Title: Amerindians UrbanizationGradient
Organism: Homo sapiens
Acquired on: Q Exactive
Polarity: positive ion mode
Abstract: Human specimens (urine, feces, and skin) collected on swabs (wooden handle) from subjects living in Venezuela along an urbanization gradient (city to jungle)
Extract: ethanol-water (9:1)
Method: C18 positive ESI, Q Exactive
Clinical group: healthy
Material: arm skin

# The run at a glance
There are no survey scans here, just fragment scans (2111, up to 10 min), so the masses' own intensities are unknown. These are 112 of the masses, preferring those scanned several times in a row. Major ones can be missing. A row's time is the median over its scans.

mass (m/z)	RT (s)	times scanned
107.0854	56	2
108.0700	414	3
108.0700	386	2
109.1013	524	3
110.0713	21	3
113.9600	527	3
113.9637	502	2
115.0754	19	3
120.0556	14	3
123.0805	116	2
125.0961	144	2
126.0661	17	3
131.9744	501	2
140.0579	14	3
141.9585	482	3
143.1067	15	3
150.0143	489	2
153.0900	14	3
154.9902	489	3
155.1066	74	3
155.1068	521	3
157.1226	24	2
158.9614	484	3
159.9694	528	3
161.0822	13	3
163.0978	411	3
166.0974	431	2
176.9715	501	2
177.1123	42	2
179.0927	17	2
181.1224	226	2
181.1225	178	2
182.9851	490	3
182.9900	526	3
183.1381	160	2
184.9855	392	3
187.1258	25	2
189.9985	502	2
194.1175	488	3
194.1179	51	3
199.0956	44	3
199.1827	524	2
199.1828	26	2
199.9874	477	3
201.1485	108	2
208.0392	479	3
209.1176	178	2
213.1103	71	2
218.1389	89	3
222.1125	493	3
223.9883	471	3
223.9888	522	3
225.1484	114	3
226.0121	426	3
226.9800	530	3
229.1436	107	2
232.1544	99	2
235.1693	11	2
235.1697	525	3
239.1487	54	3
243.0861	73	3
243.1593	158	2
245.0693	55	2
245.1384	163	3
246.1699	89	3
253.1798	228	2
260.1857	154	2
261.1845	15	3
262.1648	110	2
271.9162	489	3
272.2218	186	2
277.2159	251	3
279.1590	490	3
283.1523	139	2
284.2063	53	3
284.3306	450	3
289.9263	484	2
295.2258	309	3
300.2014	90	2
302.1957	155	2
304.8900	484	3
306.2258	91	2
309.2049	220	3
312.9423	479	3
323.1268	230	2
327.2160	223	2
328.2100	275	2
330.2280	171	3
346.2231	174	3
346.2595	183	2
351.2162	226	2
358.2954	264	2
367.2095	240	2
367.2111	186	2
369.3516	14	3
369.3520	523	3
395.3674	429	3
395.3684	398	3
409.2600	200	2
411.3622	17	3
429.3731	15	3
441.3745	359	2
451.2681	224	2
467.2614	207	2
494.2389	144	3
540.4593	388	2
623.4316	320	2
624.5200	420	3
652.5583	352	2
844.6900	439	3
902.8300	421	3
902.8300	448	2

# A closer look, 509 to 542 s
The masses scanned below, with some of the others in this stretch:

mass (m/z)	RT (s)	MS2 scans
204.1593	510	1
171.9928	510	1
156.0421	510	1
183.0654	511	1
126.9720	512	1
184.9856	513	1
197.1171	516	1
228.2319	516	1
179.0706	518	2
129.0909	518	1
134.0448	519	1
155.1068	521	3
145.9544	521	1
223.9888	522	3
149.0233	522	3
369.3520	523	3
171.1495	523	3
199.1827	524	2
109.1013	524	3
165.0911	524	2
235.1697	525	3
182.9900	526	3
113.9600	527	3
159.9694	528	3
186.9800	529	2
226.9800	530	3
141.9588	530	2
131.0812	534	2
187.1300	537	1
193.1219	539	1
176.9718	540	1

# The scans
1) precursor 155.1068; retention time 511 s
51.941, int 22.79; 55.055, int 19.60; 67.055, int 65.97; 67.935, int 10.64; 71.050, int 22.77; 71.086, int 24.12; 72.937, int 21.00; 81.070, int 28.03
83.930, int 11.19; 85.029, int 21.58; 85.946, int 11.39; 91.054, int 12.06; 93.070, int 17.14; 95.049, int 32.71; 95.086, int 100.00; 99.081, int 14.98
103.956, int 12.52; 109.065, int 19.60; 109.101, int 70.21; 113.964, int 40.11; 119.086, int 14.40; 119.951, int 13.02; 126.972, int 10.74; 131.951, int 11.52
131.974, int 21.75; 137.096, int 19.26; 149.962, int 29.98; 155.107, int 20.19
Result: Ion formula C9H15O2+; adduct and structure open. Estimated probability 1.00.
Peaks: 155.107 C9H15O2+ precursor; 137.096 C9H13O+ (H2O lost); 119.086 C9H11+ (2 H2O lost); 109.101 C8H13+ (CH2O2 lost); 109.065 C7H9O+ (C2H6O lost); 99.081 C6H11O+ (C3H4O lost); 95.086 C7H11+ (C2H4O2 lost); 95.049 C6H7O+ (C3H8O lost); 93.070 C7H9+ (C2H6O2 lost); 91.054 C7H7+; 85.029 C4H5O2+ (C5H10 lost); 81.070 C6H9+ (C3H6O2 lost); 71.086 C5H11+ (C4H4O2 lost); 71.050 C4H7O+ (C5H8O lost); 67.055 C5H7+ (C4H8O2 lost); 55.055 C4H7+
Chance of each structure: 5-pentyl-3H-furan-2-one, CCCCCC1=CCC(=O)O1 as [M+H]+, p=5%; 4-oxononanoic acid, CCCCCC(=O)CCC(=O)O as [M+H-H2O]+, p=5%; other, p=90%

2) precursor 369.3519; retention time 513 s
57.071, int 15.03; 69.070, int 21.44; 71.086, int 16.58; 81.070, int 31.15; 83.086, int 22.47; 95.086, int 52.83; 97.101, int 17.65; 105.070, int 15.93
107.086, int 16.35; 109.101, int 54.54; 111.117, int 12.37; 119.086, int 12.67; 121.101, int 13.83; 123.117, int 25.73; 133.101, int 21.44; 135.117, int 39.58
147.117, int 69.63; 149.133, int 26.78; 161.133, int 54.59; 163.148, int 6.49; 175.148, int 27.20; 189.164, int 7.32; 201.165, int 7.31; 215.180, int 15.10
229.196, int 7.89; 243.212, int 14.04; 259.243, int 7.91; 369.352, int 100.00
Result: Ion formula C27H45+; adduct and structure open. Estimated probability 1.00.
Peaks: 369.352 C27H45+ precursor; 259.243 C19H31+; 243.212 C18H27+; 229.196 C17H25+; 215.180 C16H23+; 201.165 C15H21+; 189.164 C14H21+; 175.148 C13H19+; 163.148 C12H19+; 161.133 C12H17+; 149.133 C11H17+; 147.117 C11H15+; 135.117 C10H15+; 123.117 C9H15+; 119.086 C9H11+; 111.117 C8H15+; 109.101 C8H13+; 107.086 C8H11+; 105.070 C8H9+; 97.101 C7H13+; 95.086 C7H11+; 83.086 C6H11+; 81.070 C6H9+; 71.086 C5H11+; 69.070 C5H9+; 57.071 C4H9+

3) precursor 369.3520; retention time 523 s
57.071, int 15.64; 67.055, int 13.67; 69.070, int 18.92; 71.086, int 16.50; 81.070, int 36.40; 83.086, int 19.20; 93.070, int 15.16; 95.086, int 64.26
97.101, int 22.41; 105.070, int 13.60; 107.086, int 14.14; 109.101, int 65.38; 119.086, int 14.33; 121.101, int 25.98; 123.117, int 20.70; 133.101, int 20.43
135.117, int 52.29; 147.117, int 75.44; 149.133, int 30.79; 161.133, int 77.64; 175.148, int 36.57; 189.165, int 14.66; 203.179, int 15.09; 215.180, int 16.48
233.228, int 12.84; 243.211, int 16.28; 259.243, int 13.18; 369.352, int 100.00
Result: Ion formula C27H45+; adduct and structure open. Estimated probability 1.00. Likely class: Steroids and steroid derivatives.
Peaks: 369.352 C27H45+ precursor; 259.243 C19H31+; 243.211 C18H27+; 233.228 C17H29+; 215.180 C16H23+; 203.179 C15H23+; 189.165 C14H21+; 175.148 C13H19+; 161.133 C12H17+; 149.133 C11H17+; 147.117 C11H15+; 135.117 C10H15+; 123.117 C9H15+; 119.086 C9H11+; 109.101 C8H13+; 107.086 C8H11+; 105.070 C8H9+; 97.101 C7H13+; 95.086 C7H11+; 93.070 C7H9+; 83.086 C6H11+; 81.070 C6H9+; 71.086 C5H11+; 69.070 C5H9+; 67.055 C5H7+; 57.071 C4H9+

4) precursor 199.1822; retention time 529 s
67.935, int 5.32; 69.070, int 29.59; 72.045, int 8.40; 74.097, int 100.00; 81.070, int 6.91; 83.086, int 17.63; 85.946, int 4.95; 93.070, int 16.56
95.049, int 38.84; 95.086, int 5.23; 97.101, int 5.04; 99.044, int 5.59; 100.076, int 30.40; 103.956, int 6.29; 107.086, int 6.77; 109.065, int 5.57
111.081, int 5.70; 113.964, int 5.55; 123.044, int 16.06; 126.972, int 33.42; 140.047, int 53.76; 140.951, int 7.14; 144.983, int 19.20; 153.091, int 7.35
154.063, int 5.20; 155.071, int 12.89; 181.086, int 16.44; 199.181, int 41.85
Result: Low-mass fragments fit 97.101 C7H13+, 95.086 C7H11+, 83.086 C6H11+, 81.070 C6H9+, 74.097 C4H12N+, 72.045 C3H6NO+, 69.070 C5H9+. Formula: undetermined. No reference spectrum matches.

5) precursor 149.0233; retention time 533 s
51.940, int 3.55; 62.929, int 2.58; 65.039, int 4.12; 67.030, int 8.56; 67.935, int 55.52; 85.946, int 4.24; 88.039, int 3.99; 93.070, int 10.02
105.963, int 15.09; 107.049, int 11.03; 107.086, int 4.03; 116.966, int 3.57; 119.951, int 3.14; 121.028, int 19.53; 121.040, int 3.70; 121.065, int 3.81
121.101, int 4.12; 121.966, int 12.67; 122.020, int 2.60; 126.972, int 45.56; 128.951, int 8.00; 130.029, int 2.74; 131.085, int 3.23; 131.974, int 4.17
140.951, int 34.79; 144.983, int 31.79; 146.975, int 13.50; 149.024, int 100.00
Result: Tentative composition C8H5O3+. This scan alone may not settle the call. Some main peaks are unassigned, so the spectrum may be mixed.

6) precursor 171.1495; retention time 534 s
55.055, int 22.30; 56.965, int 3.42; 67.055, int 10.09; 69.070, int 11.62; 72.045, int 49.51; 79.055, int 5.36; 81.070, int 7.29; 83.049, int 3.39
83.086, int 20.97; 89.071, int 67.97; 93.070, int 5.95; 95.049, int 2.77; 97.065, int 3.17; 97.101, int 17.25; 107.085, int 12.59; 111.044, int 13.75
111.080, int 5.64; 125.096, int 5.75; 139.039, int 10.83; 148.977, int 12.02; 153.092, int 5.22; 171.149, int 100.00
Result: Tentatively 3-Cyclohexyl-1,1-dimethylurea, CN(C)C(=O)NC1CCCCC1 (C9H18N2O, [M+H]+). This scan alone may not settle the call. Estimated probability 0.52.
Peaks: 171.149 C9H19N2O+ precursor; 111.080 C7H11O+ (C2H8N2 lost); 107.085 C8H11+; 97.101 C7H13+ (C2H6N2O lost); 97.065 C6H9O+ (C3H10N2 lost); 93.070 C7H9+; 89.071 C3H9N2O+ (C6H10 lost); 83.086 C6H11+ (C3H8N2O lost); 83.049 C5H7O+ (C4H12N2 lost); 81.070 C6H9+ (C3H10N2O lost); 79.055 C6H7+; 72.045 C3H6NO+ (C6H13N lost); 69.070 C5H9+; 67.055 C5H7+; 55.055 C4H7+
Chance of each structure for C9H18N2O [M+H]+: 3-Cyclohexyl-1,1-dimethylurea, CN(C)C(=O)NC1CCCCC1, p=52%; N,N,4,4,6-pentamethyl-5,6-dihydro-1,3-oxazin-2-amine, CC1CC(C)(C)N=C(N(C)C)O1, p=5%; other, p=43%

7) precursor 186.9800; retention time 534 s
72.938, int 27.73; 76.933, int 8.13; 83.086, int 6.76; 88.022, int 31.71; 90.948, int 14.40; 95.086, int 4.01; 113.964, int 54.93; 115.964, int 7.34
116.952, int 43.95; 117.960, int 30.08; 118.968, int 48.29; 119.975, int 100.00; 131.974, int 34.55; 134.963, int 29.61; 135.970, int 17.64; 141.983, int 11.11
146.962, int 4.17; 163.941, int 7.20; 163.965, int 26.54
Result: Likely inorganic or metal-containing ion. Estimated probability 0.80.

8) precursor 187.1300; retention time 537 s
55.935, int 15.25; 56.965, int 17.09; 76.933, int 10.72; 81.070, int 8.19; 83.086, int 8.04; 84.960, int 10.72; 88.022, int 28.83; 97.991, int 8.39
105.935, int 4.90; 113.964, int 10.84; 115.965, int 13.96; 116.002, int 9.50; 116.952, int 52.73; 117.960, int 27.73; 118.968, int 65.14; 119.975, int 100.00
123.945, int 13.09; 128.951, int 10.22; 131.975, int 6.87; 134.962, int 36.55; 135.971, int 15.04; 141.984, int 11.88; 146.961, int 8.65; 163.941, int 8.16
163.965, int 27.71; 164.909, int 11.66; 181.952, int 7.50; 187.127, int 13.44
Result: Formula: undetermined. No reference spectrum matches.

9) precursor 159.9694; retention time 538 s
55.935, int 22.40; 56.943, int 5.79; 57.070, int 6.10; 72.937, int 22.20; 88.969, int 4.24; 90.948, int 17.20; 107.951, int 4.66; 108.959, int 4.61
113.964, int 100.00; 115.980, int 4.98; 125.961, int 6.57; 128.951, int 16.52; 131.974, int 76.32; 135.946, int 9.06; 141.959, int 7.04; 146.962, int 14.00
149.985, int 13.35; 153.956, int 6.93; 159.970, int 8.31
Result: Likely inorganic or metal-containing ion. Estimated probability 0.80.

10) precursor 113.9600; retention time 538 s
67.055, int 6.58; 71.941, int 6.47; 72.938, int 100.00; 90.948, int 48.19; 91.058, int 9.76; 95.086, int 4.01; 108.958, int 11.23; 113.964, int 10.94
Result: Likely inorganic or metal-containing ion. This scan alone may not settle the call. Estimated probability 0.75.

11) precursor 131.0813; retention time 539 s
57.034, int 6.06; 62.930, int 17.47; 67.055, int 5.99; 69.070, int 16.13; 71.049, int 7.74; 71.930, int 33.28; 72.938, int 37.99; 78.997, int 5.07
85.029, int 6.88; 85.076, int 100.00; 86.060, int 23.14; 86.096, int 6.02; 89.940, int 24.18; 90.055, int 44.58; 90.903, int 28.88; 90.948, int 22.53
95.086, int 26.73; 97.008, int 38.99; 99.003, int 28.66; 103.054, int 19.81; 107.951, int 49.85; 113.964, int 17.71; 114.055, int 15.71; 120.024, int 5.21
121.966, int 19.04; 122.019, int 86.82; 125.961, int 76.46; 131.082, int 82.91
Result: Ion formula C5H11N2O2+; adduct and structure open. Some main peaks are unassigned, so the spectrum may be mixed.

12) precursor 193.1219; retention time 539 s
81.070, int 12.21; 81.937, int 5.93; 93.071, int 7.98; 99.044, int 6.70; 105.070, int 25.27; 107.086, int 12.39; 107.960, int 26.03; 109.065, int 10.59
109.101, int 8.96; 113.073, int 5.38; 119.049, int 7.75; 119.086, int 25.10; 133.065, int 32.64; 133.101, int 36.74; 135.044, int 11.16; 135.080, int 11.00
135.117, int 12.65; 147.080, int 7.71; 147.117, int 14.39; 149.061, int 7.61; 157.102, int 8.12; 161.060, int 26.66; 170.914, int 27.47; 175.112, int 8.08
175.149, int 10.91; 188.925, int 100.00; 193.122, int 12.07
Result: Ion formula C12H17O2+; adduct and structure open. Estimated probability 0.99.
Peaks: 193.122 C12H17O2+ precursor; 175.112 C12H15O+ (H2O lost); 157.102 C12H13+ (2 H2O lost); 149.061 C9H9O2+ (C3H8 lost); 147.117 C11H15+ (CH2O2 lost); 147.080 C10H11O+ (C2H6O lost); 135.117 C10H15+ (C2H2O2 lost); 135.080 C9H11O+ (C3H6O lost); 135.044 C8H7O2+ (C4H10 lost); 133.065 C9H9O+ (C3H8O lost); 119.086 C9H11+ (C3H6O2 lost); 119.049 C8H7O+ (C4H10O lost); 109.101 C8H13+ (C4H4O2 lost); 109.065 C7H9O+ (C5H8O lost); 107.086 C8H11+ (C4H6O2 lost); 105.070 C8H9+ (C4H8O2 lost); 99.044 C5H7O2+ (C7H10 lost); 93.071 C7H9+; 81.070 C6H9+

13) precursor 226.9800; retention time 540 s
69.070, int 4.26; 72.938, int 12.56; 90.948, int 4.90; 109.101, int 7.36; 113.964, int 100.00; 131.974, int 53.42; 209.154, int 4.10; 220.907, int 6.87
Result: Probably not a sample metabolite as such: iron adduct ion, FeC8H10NOCl+. Estimated probability 0.67.

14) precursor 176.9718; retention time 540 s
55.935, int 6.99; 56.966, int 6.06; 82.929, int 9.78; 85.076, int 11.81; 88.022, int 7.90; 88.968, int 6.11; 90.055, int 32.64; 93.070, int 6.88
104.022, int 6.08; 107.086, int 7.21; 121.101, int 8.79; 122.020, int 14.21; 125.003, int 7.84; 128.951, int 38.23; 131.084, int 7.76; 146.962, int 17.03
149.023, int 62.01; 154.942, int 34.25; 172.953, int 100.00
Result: Probably not a sample metabolite as such: iron adduct ion, FeC3H7NO4+. Estimated probability 0.70.

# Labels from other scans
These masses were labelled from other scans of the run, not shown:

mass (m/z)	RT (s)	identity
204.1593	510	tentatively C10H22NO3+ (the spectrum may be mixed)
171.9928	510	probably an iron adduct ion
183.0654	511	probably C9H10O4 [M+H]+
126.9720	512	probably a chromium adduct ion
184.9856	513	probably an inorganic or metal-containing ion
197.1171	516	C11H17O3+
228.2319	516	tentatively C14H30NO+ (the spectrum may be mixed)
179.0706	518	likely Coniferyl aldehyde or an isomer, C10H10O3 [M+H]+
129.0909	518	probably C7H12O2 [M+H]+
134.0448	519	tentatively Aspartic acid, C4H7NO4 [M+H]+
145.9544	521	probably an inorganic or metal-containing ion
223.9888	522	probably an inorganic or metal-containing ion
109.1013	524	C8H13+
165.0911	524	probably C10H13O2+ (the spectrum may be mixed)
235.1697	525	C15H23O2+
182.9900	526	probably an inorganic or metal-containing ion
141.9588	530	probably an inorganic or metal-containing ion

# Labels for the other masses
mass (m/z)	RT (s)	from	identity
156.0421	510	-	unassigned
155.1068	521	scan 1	C9H15O2+
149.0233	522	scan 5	tentatively C8H5O3+ (the spectrum may be mixed)
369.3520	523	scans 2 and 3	C27H45+
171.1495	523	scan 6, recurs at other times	tentatively 3-Cyclohexyl-1,1-dimethylurea, C9H18N2O [M+H]+ (perhaps background, or a peak's tail)
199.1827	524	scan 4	unassigned
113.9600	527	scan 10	probably an inorganic or metal-containing ion
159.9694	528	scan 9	probably an inorganic or metal-containing ion
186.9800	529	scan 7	probably an inorganic or metal-containing ion
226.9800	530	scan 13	probably an iron adduct ion
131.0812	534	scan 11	probably C5H11N2O2+ (the spectrum may be mixed)
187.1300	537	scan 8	unassigned
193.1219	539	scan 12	C12H17O2+
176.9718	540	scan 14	probably an iron adduct ion